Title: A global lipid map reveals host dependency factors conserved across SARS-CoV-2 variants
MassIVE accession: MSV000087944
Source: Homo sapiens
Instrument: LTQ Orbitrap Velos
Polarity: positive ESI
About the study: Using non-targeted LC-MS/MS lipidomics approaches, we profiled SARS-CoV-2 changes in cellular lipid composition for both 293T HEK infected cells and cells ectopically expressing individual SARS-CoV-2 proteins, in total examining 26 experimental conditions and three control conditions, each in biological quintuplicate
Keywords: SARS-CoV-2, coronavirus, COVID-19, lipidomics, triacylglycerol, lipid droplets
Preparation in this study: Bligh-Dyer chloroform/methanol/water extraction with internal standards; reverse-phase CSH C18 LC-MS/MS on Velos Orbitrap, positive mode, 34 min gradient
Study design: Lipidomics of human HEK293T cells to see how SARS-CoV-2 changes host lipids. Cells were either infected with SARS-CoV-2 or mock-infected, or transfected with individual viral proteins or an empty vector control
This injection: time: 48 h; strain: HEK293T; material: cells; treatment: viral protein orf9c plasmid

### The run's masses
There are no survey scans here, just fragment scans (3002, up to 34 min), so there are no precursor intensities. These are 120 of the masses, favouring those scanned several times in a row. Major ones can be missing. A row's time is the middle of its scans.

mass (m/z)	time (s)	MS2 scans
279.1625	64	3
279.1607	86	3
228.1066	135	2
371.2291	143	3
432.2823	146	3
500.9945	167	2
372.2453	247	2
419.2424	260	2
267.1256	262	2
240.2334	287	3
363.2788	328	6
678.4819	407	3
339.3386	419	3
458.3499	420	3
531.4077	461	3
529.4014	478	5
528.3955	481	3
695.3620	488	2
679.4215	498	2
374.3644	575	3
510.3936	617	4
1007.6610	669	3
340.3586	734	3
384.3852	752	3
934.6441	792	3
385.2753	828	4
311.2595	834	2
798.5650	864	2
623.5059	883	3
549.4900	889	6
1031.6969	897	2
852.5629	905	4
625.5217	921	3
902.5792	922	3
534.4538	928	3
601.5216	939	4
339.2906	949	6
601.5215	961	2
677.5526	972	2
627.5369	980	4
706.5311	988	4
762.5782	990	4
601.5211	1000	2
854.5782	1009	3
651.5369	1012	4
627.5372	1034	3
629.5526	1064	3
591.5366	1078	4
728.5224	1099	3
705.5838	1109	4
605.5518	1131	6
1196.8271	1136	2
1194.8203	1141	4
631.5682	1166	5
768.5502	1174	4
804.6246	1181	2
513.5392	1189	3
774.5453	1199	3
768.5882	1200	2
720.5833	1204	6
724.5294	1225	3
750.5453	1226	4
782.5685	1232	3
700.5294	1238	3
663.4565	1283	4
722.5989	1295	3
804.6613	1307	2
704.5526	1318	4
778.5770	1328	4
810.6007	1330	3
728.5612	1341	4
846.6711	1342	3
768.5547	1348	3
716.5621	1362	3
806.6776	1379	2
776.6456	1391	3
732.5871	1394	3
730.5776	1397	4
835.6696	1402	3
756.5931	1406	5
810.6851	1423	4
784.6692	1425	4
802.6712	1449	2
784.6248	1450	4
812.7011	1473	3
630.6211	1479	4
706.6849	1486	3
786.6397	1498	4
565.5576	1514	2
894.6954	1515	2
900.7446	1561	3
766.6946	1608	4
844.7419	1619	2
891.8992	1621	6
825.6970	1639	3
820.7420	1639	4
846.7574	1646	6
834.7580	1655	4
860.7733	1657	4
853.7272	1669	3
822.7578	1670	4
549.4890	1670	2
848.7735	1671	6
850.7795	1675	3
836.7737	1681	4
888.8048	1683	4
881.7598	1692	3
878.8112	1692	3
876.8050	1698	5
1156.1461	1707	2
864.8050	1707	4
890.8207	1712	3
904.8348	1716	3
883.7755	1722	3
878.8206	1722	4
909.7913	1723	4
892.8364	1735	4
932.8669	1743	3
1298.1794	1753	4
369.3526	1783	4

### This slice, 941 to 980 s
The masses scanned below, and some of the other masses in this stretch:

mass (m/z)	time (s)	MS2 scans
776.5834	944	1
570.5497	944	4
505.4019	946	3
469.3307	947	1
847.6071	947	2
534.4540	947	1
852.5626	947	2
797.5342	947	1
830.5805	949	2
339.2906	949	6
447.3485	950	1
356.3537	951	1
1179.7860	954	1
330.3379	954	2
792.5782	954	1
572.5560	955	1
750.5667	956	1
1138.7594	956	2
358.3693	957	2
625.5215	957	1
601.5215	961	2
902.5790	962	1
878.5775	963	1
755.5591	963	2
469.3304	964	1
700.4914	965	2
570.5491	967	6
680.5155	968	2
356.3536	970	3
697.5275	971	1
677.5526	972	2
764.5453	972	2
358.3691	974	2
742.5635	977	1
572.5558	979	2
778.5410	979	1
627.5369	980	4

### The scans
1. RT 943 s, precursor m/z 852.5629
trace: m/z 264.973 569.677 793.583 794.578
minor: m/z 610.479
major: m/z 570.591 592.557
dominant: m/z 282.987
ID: A weak lead: PI 34:2, C43H79O13P, [M+NH4]+. A better scan would help confirm this. Confidence 0.66.
Fragment ions:
- 282.987 = C7H8O10P+

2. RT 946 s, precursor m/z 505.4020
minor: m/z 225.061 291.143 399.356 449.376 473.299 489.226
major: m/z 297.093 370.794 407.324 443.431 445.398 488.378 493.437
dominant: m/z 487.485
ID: Ion formula probably C30H53N2O4+. A better scan would help confirm this. Some main peaks are unassigned, so the spectrum may be mixed.

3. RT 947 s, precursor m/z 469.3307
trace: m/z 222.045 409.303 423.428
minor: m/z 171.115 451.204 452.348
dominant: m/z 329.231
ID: Ion formula probably C28H46NaO4+. Another ion of the same compound would help confirm this. Some main peaks are unassigned, so the spectrum may be mixed.

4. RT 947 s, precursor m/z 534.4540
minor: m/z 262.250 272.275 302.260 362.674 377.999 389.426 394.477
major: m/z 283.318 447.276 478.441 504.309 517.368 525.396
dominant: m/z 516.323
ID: Ion formula probably C33H60NO4+. A better scan would help confirm this. Some main peaks are unassigned, so the spectrum may be mixed.

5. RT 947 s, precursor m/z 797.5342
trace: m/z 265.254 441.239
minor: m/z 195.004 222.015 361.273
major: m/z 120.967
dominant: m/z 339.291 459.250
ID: Ion formula probably C42H79NaO10P+.
Fragment ions:
- 459.250 = C21H41NaO7P+
- 361.273 = C21H38NaO3+
- 339.291 = C21H39O3+
- 195.004 = C3H9NaO6P+

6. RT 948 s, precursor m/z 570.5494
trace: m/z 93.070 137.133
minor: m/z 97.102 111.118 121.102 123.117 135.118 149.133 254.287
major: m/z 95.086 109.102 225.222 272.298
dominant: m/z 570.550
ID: Fragments with one fitting formula: 149.133 C11H17+, 137.133 C10H17+, 135.118 C10H15+, 123.117 C9H15+, 121.102 C9H13+, 111.118 C8H15+, 109.102 C8H13+, 97.102 C7H13+, 95.086 C7H11+, 93.070 C7H9+.

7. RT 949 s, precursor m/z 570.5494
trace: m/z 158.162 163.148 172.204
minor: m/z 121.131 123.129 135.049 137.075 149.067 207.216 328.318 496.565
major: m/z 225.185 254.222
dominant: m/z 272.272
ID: Candidate ion formulas, none certain: C35H72NO4+ 0.17.

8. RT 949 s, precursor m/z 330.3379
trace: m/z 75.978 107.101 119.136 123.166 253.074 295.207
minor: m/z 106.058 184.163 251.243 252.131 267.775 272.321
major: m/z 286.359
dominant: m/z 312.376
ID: Ion formula probably C20H44NO2+. Some main peaks are unassigned, so the spectrum may be mixed.

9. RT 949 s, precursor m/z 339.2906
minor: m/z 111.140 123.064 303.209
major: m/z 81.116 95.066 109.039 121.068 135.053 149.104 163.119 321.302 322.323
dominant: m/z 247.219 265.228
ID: Ion formula probably C21H39O3+. A better scan would help confirm this. Some main peaks are unassigned, so the spectrum may be mixed.

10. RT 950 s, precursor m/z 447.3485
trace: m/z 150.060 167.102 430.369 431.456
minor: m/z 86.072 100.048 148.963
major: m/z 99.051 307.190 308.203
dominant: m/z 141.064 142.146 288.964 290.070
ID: Ion formula probably C28H47O4+. A better scan would help confirm this. Some main peaks are unassigned, so the spectrum may be mixed.

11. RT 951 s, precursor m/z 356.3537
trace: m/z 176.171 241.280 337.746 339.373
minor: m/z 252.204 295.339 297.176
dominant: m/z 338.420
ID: The ion is C22H46NO2+. Some main peaks are unassigned, so the spectrum may be mixed.

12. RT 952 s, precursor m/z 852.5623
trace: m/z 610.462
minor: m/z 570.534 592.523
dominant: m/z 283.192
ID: Ion formula probably C43H83NO13P+. A better scan would help confirm this. Confidence 0.70.
Fragment ions:
- 283.192 = C16H27O4+

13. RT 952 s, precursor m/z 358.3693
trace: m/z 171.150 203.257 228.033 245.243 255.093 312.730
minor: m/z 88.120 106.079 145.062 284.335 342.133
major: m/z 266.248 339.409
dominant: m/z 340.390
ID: Ion formula probably C22H48NO2+.

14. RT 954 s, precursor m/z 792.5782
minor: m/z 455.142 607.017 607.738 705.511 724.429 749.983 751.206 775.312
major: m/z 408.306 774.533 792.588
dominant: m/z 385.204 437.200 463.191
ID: Ion formula probably C42H83NO10P+. Some main peaks are unassigned, so the spectrum may be mixed.

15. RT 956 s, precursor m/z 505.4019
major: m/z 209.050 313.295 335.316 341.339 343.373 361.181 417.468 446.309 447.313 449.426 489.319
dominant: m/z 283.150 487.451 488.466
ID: Ion formula probably C30H53N2O4+. A better scan would help confirm this. Some main peaks are unassigned, so the spectrum may be mixed.

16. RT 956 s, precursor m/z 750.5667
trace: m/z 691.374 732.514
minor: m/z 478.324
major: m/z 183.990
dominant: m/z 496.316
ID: Ion formula probably C40H81NO9P+. A better scan would help confirm this.

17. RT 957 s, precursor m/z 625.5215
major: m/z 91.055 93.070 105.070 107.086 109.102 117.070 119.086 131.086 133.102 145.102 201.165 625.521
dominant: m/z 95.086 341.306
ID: Ion formula probably C41H69O4+.
Fragment ions:
- 625.521 = precursor
- 341.306 = C21H41O3+
- 201.165 = C15H21+
- 145.102 = C11H13+
- 133.102 = C10H13+
- 131.086 = C10H11+
- 119.086 = C9H11+
- 117.070 = C9H9+
- 109.102 = C8H13+
- 107.086 = C8H11+
- 105.070 = C8H9+
- 95.086 = C7H11+
- 93.070 = C7H9+
- 91.055 = C7H7+

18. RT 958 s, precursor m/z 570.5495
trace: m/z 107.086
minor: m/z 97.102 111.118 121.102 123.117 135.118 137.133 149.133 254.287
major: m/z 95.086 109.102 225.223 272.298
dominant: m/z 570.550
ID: Fragments with one fitting formula: 149.133 C11H17+, 137.133 C10H17+, 135.118 C10H15+, 123.117 C9H15+, 121.102 C9H13+, 111.118 C8H15+, 109.102 C8H13+, 107.086 C8H11+, 97.102 C7H13+, 95.086 C7H11+.

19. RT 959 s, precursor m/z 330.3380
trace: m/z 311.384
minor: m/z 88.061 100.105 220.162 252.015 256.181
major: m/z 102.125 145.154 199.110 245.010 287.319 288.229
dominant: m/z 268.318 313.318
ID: Ion formula probably C20H44NO2+. Some main peaks are unassigned, so the spectrum may be mixed.

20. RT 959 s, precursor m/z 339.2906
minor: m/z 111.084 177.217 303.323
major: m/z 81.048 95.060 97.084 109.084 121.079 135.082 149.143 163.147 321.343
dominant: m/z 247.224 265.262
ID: Ion formula probably C21H39O3+. A better scan would help confirm this. Some main peaks are unassigned, so the spectrum may be mixed.

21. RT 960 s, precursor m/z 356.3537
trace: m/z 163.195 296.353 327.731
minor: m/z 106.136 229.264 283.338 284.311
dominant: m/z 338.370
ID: The ion is C22H46NO2+. Some main peaks are unassigned, so the spectrum may be mixed.

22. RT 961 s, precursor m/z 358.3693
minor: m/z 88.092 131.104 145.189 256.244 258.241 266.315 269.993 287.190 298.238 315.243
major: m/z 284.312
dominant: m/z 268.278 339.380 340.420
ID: The ion is C22H48NO2+.

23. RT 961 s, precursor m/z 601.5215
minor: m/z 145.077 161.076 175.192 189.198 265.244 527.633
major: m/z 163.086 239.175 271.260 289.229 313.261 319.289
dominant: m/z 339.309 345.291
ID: The ion is C39H69O4+. A better scan would help confirm this. Some main peaks are unassigned, so the spectrum may be mixed.

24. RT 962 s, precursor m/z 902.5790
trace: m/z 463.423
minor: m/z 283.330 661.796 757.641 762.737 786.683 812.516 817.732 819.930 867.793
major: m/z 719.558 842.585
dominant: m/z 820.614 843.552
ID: Ion formula probably C47H85NO13P+. A better scan would help confirm this. Some main peaks are unassigned, so the spectrum may be mixed.

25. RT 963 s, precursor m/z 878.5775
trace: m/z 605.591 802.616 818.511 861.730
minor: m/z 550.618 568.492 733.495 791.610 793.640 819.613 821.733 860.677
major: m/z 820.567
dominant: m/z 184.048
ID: Ion formula probably C45H85NO13P+. A better scan would help confirm this.

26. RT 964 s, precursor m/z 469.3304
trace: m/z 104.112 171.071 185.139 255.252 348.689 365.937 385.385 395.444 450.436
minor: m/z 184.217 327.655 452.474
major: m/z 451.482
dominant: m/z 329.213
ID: Ion formula probably C28H46NaO4+. Confidence 0.68.
Fragment ions:
- 329.213 = C21H29O3+

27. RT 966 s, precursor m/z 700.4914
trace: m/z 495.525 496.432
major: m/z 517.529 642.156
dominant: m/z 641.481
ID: Ion formula probably C36H72NNaO8P+. Confidence 0.73. Likely class: Glycerophospholipids. A better scan would help confirm this.
Fragment ions:
- 641.481 = C36H68NO6P+•

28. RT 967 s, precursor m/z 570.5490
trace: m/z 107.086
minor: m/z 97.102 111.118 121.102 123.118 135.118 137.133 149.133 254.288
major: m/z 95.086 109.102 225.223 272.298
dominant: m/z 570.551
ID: Fragments with one fitting formula: 149.133 C11H17+, 137.133 C10H17+, 135.118 C10H15+, 123.118 C9H15+, 121.102 C9H13+, 111.118 C8H15+, 109.102 C8H13+, 107.086 C8H11+, 97.102 C7H13+, 95.086 C7H11+.

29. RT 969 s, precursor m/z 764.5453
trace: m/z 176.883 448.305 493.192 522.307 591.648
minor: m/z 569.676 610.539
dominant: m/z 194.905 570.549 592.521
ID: Ion formula probably C40H79NO10P+. A better scan would help confirm this. Confidence 0.71.
Fragment ions:
- 570.549 = C35H72NO4+

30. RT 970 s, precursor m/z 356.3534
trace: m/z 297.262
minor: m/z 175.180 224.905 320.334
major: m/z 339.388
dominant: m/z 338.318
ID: The ion is C22H46NO2+.

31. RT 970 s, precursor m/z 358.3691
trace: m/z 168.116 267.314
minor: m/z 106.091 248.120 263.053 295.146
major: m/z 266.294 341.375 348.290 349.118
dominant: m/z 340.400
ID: Ion formula probably C22H48NO2+. Some main peaks are unassigned, so the spectrum may be mixed.

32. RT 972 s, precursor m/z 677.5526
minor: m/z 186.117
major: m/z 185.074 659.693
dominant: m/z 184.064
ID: Ion formula probably C45H73O4+. A better scan would help confirm this. Some main peaks are unassigned, so the spectrum may be mixed.

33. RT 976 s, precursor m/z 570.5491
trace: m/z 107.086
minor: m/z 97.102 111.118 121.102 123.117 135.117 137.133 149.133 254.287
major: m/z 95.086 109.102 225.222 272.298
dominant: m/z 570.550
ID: Fragments with one fitting formula: 149.133 C11H17+, 137.133 C10H17+, 135.117 C10H15+, 123.117 C9H15+, 121.102 C9H13+, 111.118 C8H15+, 109.102 C8H13+, 107.086 C8H11+, 97.102 C7H13+, 95.086 C7H11+.

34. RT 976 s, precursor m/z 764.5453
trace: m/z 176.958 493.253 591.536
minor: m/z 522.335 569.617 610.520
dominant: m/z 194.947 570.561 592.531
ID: Ion formula probably C40H79NO10P+. A better scan would help confirm this. Confidence 0.73.
Fragment ions:
- 610.520 = C33H73NO6P+
- 592.531 = C37H70NO4+

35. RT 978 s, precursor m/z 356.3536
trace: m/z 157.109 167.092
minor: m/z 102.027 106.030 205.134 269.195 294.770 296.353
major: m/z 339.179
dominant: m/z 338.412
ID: The ion is C22H46NO2+. Some main peaks are unassigned, so the spectrum may be mixed.

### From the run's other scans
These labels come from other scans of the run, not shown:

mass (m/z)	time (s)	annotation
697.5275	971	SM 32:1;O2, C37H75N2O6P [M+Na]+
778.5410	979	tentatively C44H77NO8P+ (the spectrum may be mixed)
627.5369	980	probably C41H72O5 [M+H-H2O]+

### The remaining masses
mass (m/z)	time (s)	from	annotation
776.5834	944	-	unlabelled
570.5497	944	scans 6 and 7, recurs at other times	unlabelled (perhaps background, or a peak's tail)
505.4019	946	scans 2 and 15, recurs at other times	tentatively C30H53N2O4+ (the spectrum may be mixed) (perhaps background, or a peak's tail)
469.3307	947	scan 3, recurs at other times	tentatively C28H46NaO4+ (the spectrum may be mixed) (perhaps background, or a peak's tail)
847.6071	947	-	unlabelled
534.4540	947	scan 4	tentatively C33H60NO4+ (the spectrum may be mixed)
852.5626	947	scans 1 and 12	tentatively PI 34:2, C43H79O13P [M+NH4]+
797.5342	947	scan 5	tentatively C42H79NaO10P+
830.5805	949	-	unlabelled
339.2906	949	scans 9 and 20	tentatively C21H39O3+ (the spectrum may be mixed)
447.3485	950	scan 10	tentatively C28H47O4+ (the spectrum may be mixed)
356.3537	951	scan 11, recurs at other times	probably C22H46NO2+ (the spectrum may be mixed) (perhaps background, or a peak's tail)
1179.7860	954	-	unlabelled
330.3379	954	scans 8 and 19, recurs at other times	tentatively C20H44NO2+ (the spectrum may be mixed) (perhaps background, or a peak's tail)
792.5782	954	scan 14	tentatively C42H83NO10P+ (the spectrum may be mixed)
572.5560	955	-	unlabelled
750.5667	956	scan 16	tentatively C40H81NO9P+
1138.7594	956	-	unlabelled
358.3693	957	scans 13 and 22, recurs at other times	tentatively C22H48NO2+ (perhaps background, or a peak's tail)
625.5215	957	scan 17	tentatively C41H69O4+
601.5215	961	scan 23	probably C39H69O4+ (the spectrum may be mixed)
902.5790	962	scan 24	tentatively C47H85NO13P+ (the spectrum may be mixed)
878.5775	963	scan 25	tentatively C45H85NO13P+
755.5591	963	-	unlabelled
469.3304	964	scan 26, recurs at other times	tentatively C28H46NaO4+ (perhaps background, or a peak's tail)
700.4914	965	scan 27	tentatively C36H72NNaO8P+
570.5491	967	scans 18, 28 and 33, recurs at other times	unlabelled (perhaps background, or a peak's tail)
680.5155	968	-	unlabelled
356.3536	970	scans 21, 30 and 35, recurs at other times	probably C22H46NO2+ (the spectrum may be mixed) (perhaps background, or a peak's tail)
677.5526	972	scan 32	tentatively C45H73O4+ (the spectrum may be mixed)
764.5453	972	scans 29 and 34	tentatively C40H79NO10P+
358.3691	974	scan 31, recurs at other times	tentatively C22H48NO2+ (the spectrum may be mixed) (perhaps background, or a peak's tail)
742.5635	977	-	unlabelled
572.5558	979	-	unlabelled